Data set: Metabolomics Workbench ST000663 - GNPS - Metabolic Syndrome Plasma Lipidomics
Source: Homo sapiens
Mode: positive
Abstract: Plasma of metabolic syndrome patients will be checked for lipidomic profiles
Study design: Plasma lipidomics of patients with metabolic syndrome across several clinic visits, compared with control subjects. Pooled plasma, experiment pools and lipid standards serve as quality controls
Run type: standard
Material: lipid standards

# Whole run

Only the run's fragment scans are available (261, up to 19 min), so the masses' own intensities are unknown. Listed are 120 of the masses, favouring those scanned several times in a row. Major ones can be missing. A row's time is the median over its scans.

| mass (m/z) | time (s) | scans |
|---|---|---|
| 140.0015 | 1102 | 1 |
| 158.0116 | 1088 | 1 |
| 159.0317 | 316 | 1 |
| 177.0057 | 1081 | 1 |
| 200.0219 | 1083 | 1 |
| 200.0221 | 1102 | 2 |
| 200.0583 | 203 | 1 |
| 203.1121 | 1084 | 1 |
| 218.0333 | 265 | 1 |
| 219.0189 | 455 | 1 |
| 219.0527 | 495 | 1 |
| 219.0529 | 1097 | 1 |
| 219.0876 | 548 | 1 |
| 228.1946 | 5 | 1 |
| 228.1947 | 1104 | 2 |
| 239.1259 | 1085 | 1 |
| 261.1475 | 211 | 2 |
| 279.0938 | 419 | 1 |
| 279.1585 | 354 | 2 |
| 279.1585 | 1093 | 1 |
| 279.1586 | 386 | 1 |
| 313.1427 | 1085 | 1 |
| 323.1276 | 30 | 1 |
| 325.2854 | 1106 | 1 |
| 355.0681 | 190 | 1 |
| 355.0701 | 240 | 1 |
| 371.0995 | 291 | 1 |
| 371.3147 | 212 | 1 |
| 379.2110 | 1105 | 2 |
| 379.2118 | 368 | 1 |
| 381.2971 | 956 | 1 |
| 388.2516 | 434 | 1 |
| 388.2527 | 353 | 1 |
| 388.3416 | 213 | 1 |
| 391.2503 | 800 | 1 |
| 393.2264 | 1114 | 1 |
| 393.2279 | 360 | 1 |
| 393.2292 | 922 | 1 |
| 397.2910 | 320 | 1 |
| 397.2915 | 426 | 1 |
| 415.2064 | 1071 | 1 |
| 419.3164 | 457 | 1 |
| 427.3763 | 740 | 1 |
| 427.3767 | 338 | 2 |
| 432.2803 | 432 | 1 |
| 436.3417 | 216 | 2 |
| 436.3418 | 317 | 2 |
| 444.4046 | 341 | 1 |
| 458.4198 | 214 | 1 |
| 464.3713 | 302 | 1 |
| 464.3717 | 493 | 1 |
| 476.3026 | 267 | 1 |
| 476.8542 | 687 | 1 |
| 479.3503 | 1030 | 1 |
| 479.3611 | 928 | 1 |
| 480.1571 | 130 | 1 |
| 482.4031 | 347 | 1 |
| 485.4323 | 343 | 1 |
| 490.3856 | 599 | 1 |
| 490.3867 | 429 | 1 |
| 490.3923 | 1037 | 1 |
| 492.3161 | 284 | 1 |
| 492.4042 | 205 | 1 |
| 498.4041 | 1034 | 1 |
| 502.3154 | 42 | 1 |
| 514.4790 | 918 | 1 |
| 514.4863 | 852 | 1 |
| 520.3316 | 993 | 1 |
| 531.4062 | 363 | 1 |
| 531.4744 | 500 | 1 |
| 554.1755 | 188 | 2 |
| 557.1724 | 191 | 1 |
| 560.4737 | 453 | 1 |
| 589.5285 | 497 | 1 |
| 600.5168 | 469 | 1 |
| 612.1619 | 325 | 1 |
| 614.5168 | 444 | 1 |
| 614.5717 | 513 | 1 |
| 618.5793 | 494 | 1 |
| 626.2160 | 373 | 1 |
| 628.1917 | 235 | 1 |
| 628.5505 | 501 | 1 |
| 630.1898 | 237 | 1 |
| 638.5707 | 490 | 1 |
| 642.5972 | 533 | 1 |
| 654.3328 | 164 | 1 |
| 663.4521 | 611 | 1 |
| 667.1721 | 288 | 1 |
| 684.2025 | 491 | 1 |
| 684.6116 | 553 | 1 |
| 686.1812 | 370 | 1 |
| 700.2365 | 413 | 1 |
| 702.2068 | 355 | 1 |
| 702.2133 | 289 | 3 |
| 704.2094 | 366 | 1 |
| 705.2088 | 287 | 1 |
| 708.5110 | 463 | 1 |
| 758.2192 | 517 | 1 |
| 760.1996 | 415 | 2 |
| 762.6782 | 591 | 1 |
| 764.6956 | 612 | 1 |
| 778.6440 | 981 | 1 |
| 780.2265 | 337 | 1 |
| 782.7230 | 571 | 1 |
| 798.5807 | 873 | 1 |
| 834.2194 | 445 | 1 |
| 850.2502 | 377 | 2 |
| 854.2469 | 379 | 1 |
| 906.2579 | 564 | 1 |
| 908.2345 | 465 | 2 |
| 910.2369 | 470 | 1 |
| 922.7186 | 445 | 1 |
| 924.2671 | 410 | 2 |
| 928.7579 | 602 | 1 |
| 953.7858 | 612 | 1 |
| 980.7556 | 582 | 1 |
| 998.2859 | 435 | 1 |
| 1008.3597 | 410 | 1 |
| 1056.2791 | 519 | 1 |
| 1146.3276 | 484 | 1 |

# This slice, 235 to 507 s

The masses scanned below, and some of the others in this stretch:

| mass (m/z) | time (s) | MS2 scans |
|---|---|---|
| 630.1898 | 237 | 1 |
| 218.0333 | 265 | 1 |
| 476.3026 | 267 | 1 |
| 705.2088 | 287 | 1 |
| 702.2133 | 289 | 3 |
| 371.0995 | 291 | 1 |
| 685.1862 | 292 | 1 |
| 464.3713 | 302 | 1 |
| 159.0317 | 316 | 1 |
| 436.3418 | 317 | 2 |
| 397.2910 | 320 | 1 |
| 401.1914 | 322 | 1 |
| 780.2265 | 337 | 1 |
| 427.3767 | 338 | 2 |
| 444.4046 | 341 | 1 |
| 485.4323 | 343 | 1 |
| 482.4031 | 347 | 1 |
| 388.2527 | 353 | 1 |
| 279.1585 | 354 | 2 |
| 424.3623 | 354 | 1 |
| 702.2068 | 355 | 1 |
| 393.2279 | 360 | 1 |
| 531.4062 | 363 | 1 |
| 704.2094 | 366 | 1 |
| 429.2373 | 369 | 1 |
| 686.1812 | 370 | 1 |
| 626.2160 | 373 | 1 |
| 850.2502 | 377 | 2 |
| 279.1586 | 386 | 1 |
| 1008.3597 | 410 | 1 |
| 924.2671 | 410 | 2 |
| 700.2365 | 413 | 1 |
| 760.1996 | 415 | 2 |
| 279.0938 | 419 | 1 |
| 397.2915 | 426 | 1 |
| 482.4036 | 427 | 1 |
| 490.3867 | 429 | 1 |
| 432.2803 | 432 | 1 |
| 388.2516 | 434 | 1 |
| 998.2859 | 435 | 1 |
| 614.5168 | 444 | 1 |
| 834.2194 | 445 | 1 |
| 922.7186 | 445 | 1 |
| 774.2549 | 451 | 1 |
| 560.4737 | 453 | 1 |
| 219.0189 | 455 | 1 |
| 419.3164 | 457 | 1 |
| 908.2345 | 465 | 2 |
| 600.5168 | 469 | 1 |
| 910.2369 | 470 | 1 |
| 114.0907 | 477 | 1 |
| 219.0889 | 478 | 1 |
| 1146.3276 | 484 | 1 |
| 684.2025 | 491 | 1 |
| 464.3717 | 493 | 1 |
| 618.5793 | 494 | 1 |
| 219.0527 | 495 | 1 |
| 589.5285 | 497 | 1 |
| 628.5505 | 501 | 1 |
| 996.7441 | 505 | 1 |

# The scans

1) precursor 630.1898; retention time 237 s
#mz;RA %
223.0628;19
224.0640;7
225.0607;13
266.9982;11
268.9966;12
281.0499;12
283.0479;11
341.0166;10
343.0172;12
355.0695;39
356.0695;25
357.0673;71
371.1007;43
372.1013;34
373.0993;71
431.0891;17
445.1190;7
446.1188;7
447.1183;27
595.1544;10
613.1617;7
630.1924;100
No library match. No formula scored well. Losses from the precursor: NH3 to 613.1617, H2O + NH3 to 595.1544.

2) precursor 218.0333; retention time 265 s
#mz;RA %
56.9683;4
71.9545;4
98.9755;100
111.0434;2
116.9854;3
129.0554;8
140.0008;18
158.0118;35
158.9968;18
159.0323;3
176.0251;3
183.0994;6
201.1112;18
Reads as calcium adduct ion (CaC6H12NO5+).

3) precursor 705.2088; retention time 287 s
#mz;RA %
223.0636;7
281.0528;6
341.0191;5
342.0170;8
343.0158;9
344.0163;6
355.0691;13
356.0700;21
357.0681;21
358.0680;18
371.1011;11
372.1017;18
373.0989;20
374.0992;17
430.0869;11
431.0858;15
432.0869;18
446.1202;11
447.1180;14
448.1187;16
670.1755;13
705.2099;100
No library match. No formula scored well. Losses from the precursor: H2O + NH3 to 670.1755.

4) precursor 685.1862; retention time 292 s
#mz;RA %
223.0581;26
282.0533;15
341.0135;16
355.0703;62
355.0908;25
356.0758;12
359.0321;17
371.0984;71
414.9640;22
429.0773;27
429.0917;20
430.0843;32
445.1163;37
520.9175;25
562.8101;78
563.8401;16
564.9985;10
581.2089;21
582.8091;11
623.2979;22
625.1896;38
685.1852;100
Likely siloxane background ion. This scan alone may not settle the call.

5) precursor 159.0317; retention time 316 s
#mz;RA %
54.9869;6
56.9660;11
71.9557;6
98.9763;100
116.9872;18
Likely inorganic or metal-containing ion.

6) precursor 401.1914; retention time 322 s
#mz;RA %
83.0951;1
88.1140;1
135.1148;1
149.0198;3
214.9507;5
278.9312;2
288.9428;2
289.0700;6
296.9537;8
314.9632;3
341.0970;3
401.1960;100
Ion formula probably C21H30NaO6+. This scan alone may not settle the call.

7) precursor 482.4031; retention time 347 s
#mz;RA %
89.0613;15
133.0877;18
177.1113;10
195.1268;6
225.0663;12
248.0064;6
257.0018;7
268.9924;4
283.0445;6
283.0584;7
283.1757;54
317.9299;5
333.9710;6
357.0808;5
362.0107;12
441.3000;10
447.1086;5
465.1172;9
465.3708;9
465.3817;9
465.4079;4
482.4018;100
Ion formula C25H56NO7+; adduct and structure open. This scan alone may not settle the call.

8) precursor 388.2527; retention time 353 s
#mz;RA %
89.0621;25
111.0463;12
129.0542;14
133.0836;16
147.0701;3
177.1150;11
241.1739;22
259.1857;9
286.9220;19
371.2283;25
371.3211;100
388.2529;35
Ion formula probably C16H38NO9+. The call may need more than this one scan. Some main peaks are unassigned, so the spectrum may be mixed.

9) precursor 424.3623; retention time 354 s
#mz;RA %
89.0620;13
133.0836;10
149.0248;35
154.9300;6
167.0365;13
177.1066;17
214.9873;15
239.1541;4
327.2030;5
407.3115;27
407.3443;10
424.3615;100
Ion formula probably C22H50NO6+.

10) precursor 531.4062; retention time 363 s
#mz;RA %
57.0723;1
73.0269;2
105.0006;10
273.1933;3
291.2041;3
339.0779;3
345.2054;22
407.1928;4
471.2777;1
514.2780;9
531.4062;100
Ion formula probably C30H59O5S+.

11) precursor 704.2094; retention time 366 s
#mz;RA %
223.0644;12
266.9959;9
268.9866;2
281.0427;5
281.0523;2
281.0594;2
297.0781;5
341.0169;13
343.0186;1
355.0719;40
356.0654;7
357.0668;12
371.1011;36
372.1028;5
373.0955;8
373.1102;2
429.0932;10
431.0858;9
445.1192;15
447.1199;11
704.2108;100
Likely siloxane background ion.

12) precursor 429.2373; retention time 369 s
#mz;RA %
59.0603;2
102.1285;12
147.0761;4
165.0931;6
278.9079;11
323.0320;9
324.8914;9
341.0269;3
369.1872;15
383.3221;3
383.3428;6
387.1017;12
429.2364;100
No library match. No formula scored well. Fragments with one fitting formula: 102.1285 C6H16N+, 59.0603 C2H7N2+.

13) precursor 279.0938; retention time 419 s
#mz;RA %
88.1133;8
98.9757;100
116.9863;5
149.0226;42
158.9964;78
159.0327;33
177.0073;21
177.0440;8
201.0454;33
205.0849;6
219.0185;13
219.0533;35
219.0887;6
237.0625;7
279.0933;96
Ion formula C18H16OP+; adduct and structure open. Some main peaks are unassigned, so the spectrum may be mixed.

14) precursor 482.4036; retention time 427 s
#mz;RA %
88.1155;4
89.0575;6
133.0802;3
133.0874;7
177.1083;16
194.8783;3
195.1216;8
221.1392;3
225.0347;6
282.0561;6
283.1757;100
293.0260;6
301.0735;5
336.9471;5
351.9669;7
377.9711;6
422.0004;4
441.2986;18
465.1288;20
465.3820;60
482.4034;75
Ion formula probably C25H56NO7+. The call may need more than this one scan.
Peaks:
482.4034: C25H56NO7+ precursor
465.3820: C25H53O7+ loss of NH3
283.1757: C12H27O7+
195.1216: C8H19O5+
Candidates for C25H52O7 [M+NH4]+, with the chance of each:
CCCCCCCCCCCCCOCCOCCOCCOCCOCCOCCO, p=16%
CCCCCCCCCCCC(C)OCCOCCOCCOCCOCCOCCO (in silico), p=6%
other, p=78%

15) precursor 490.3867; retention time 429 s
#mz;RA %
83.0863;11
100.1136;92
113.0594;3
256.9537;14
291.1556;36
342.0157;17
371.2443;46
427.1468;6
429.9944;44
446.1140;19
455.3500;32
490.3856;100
Ion formula probably C30H52NO4+. Some main peaks are unassigned, so the spectrum may be mixed.

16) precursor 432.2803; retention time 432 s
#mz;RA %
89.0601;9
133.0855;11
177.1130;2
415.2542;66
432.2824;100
Likely Nonaethylene glycol, OCCOCCOCCOCCOCCOCCOCCOCCOCCO or a close isomer (C18H38O10, [M+NH4]+). Likely class: Organooxygen compounds.
Peaks:
432.2824: C18H42NO10+ precursor
415.2542: C18H39O10+ loss of NH3
133.0855: C6H13O3+
89.0601: C4H9O2+
Candidates for C18H38O10 [M+NH4]+, with the chance of each:
Nonaethylene glycol, OCCOCCOCCOCCOCCOCCOCCOCCOCCO, p=43%
other, p=57%

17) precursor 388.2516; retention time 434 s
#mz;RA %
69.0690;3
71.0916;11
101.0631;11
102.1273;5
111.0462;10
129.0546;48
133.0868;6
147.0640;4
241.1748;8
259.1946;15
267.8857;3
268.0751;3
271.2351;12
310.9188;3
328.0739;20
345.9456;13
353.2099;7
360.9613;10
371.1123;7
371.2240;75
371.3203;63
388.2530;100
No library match. No formula scored well. Losses from the precursor: NH3 to 371.2240. Fragments with one fitting formula: 102.1273 C6H16N+.

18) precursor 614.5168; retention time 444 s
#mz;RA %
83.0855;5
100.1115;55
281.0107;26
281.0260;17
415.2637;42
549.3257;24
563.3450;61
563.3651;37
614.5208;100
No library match. No formula scored well. Fragments with one fitting formula: 100.1115 C6H14N+, 83.0855 C6H11+.

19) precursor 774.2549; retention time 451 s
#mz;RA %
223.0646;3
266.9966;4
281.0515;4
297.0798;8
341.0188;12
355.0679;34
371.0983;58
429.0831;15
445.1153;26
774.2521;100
Likely siloxane background ion.

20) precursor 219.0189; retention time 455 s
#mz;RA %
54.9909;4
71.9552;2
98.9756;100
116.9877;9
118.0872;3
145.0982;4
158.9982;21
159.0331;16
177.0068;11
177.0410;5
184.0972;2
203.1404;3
Likely metal adduct ion.

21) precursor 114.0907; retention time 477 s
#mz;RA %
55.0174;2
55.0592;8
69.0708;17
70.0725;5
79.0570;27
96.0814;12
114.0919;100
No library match. No formula scored well. Losses from the precursor: H2O to 96.0814, CH3NO to 69.0708. Fragments with one fitting formula: 96.0814 C6H10N+, 69.0708 C5H9+, 55.0174 C3H3O+.

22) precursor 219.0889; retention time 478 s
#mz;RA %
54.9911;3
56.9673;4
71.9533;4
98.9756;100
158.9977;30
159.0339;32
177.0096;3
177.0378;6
Likely metal adduct ion.

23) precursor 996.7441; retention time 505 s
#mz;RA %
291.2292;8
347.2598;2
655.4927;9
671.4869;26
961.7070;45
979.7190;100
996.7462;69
Ion formula probably C60H102NO10+.
Peaks:
996.7462: C60H102NO10+ precursor
979.7190: C60H99O10+ loss of NH3
961.7070: C60H97O9+ loss of H2O + NH3
671.4869: C41H67O7+
655.4927: C41H67O6+

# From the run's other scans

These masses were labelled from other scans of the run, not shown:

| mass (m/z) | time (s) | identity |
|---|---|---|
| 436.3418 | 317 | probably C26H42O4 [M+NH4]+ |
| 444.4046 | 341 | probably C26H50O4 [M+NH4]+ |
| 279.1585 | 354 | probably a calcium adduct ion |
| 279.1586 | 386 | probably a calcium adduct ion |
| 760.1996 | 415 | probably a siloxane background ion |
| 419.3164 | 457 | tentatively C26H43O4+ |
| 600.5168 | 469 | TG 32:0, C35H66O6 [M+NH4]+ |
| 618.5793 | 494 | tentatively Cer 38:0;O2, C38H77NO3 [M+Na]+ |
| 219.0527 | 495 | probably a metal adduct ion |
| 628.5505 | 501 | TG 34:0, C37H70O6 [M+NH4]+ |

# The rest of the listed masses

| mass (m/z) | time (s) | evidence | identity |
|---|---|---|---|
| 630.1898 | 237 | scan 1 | unknown |
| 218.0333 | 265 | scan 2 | probably a calcium adduct ion |
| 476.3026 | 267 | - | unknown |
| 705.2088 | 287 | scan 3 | unknown |
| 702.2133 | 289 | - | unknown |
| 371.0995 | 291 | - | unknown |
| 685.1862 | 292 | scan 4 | probably a siloxane background ion |
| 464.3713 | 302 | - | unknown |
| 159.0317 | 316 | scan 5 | probably an inorganic or metal-containing ion |
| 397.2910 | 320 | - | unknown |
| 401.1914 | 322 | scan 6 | tentatively C21H30NaO6+ |
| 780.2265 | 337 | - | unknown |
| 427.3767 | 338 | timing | probably [M+H]+ of the molecule that gives 444.4046 (C26H50O4) |
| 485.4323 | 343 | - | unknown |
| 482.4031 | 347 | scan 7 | probably C25H56NO7+ |
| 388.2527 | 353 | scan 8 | tentatively C16H38NO9+ (the spectrum may be mixed) |
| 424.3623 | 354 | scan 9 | tentatively C22H50NO6+ |
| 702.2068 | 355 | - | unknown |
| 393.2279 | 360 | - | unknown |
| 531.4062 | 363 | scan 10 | tentatively C30H59O5S+ |
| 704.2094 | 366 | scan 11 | probably a siloxane background ion |
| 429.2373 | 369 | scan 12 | unknown |
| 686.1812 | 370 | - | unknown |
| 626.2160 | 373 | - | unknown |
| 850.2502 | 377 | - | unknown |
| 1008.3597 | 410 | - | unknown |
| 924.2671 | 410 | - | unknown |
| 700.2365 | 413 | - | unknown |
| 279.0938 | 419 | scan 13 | probably C18H16OP+ (the spectrum may be mixed) |
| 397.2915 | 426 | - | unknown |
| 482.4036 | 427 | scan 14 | tentatively C25H56NO7+ |
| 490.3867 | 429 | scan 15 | tentatively C30H52NO4+ (the spectrum may be mixed) |
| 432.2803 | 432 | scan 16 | likely Nonaethylene glycol or an isomer, C18H38O10 [M+NH4]+, usually a lab contaminant |
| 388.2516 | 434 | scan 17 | unknown |
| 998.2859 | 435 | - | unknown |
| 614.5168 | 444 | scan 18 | unknown |
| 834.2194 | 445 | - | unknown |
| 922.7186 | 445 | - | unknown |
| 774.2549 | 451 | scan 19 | probably a siloxane background ion |
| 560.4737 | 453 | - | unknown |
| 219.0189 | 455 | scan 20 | probably a metal adduct ion |
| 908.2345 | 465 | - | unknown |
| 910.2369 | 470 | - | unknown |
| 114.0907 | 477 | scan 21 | unknown |
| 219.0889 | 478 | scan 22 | probably a metal adduct ion |
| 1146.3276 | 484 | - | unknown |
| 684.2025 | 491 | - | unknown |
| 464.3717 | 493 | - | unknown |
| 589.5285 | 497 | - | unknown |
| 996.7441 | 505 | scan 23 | tentatively C60H102NO10+ |

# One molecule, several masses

- At 341 s, 2 masses probably come from one molecule, C26H50O4: 444.4046 [M+NH4]+ and 427.3767 [M+H]+.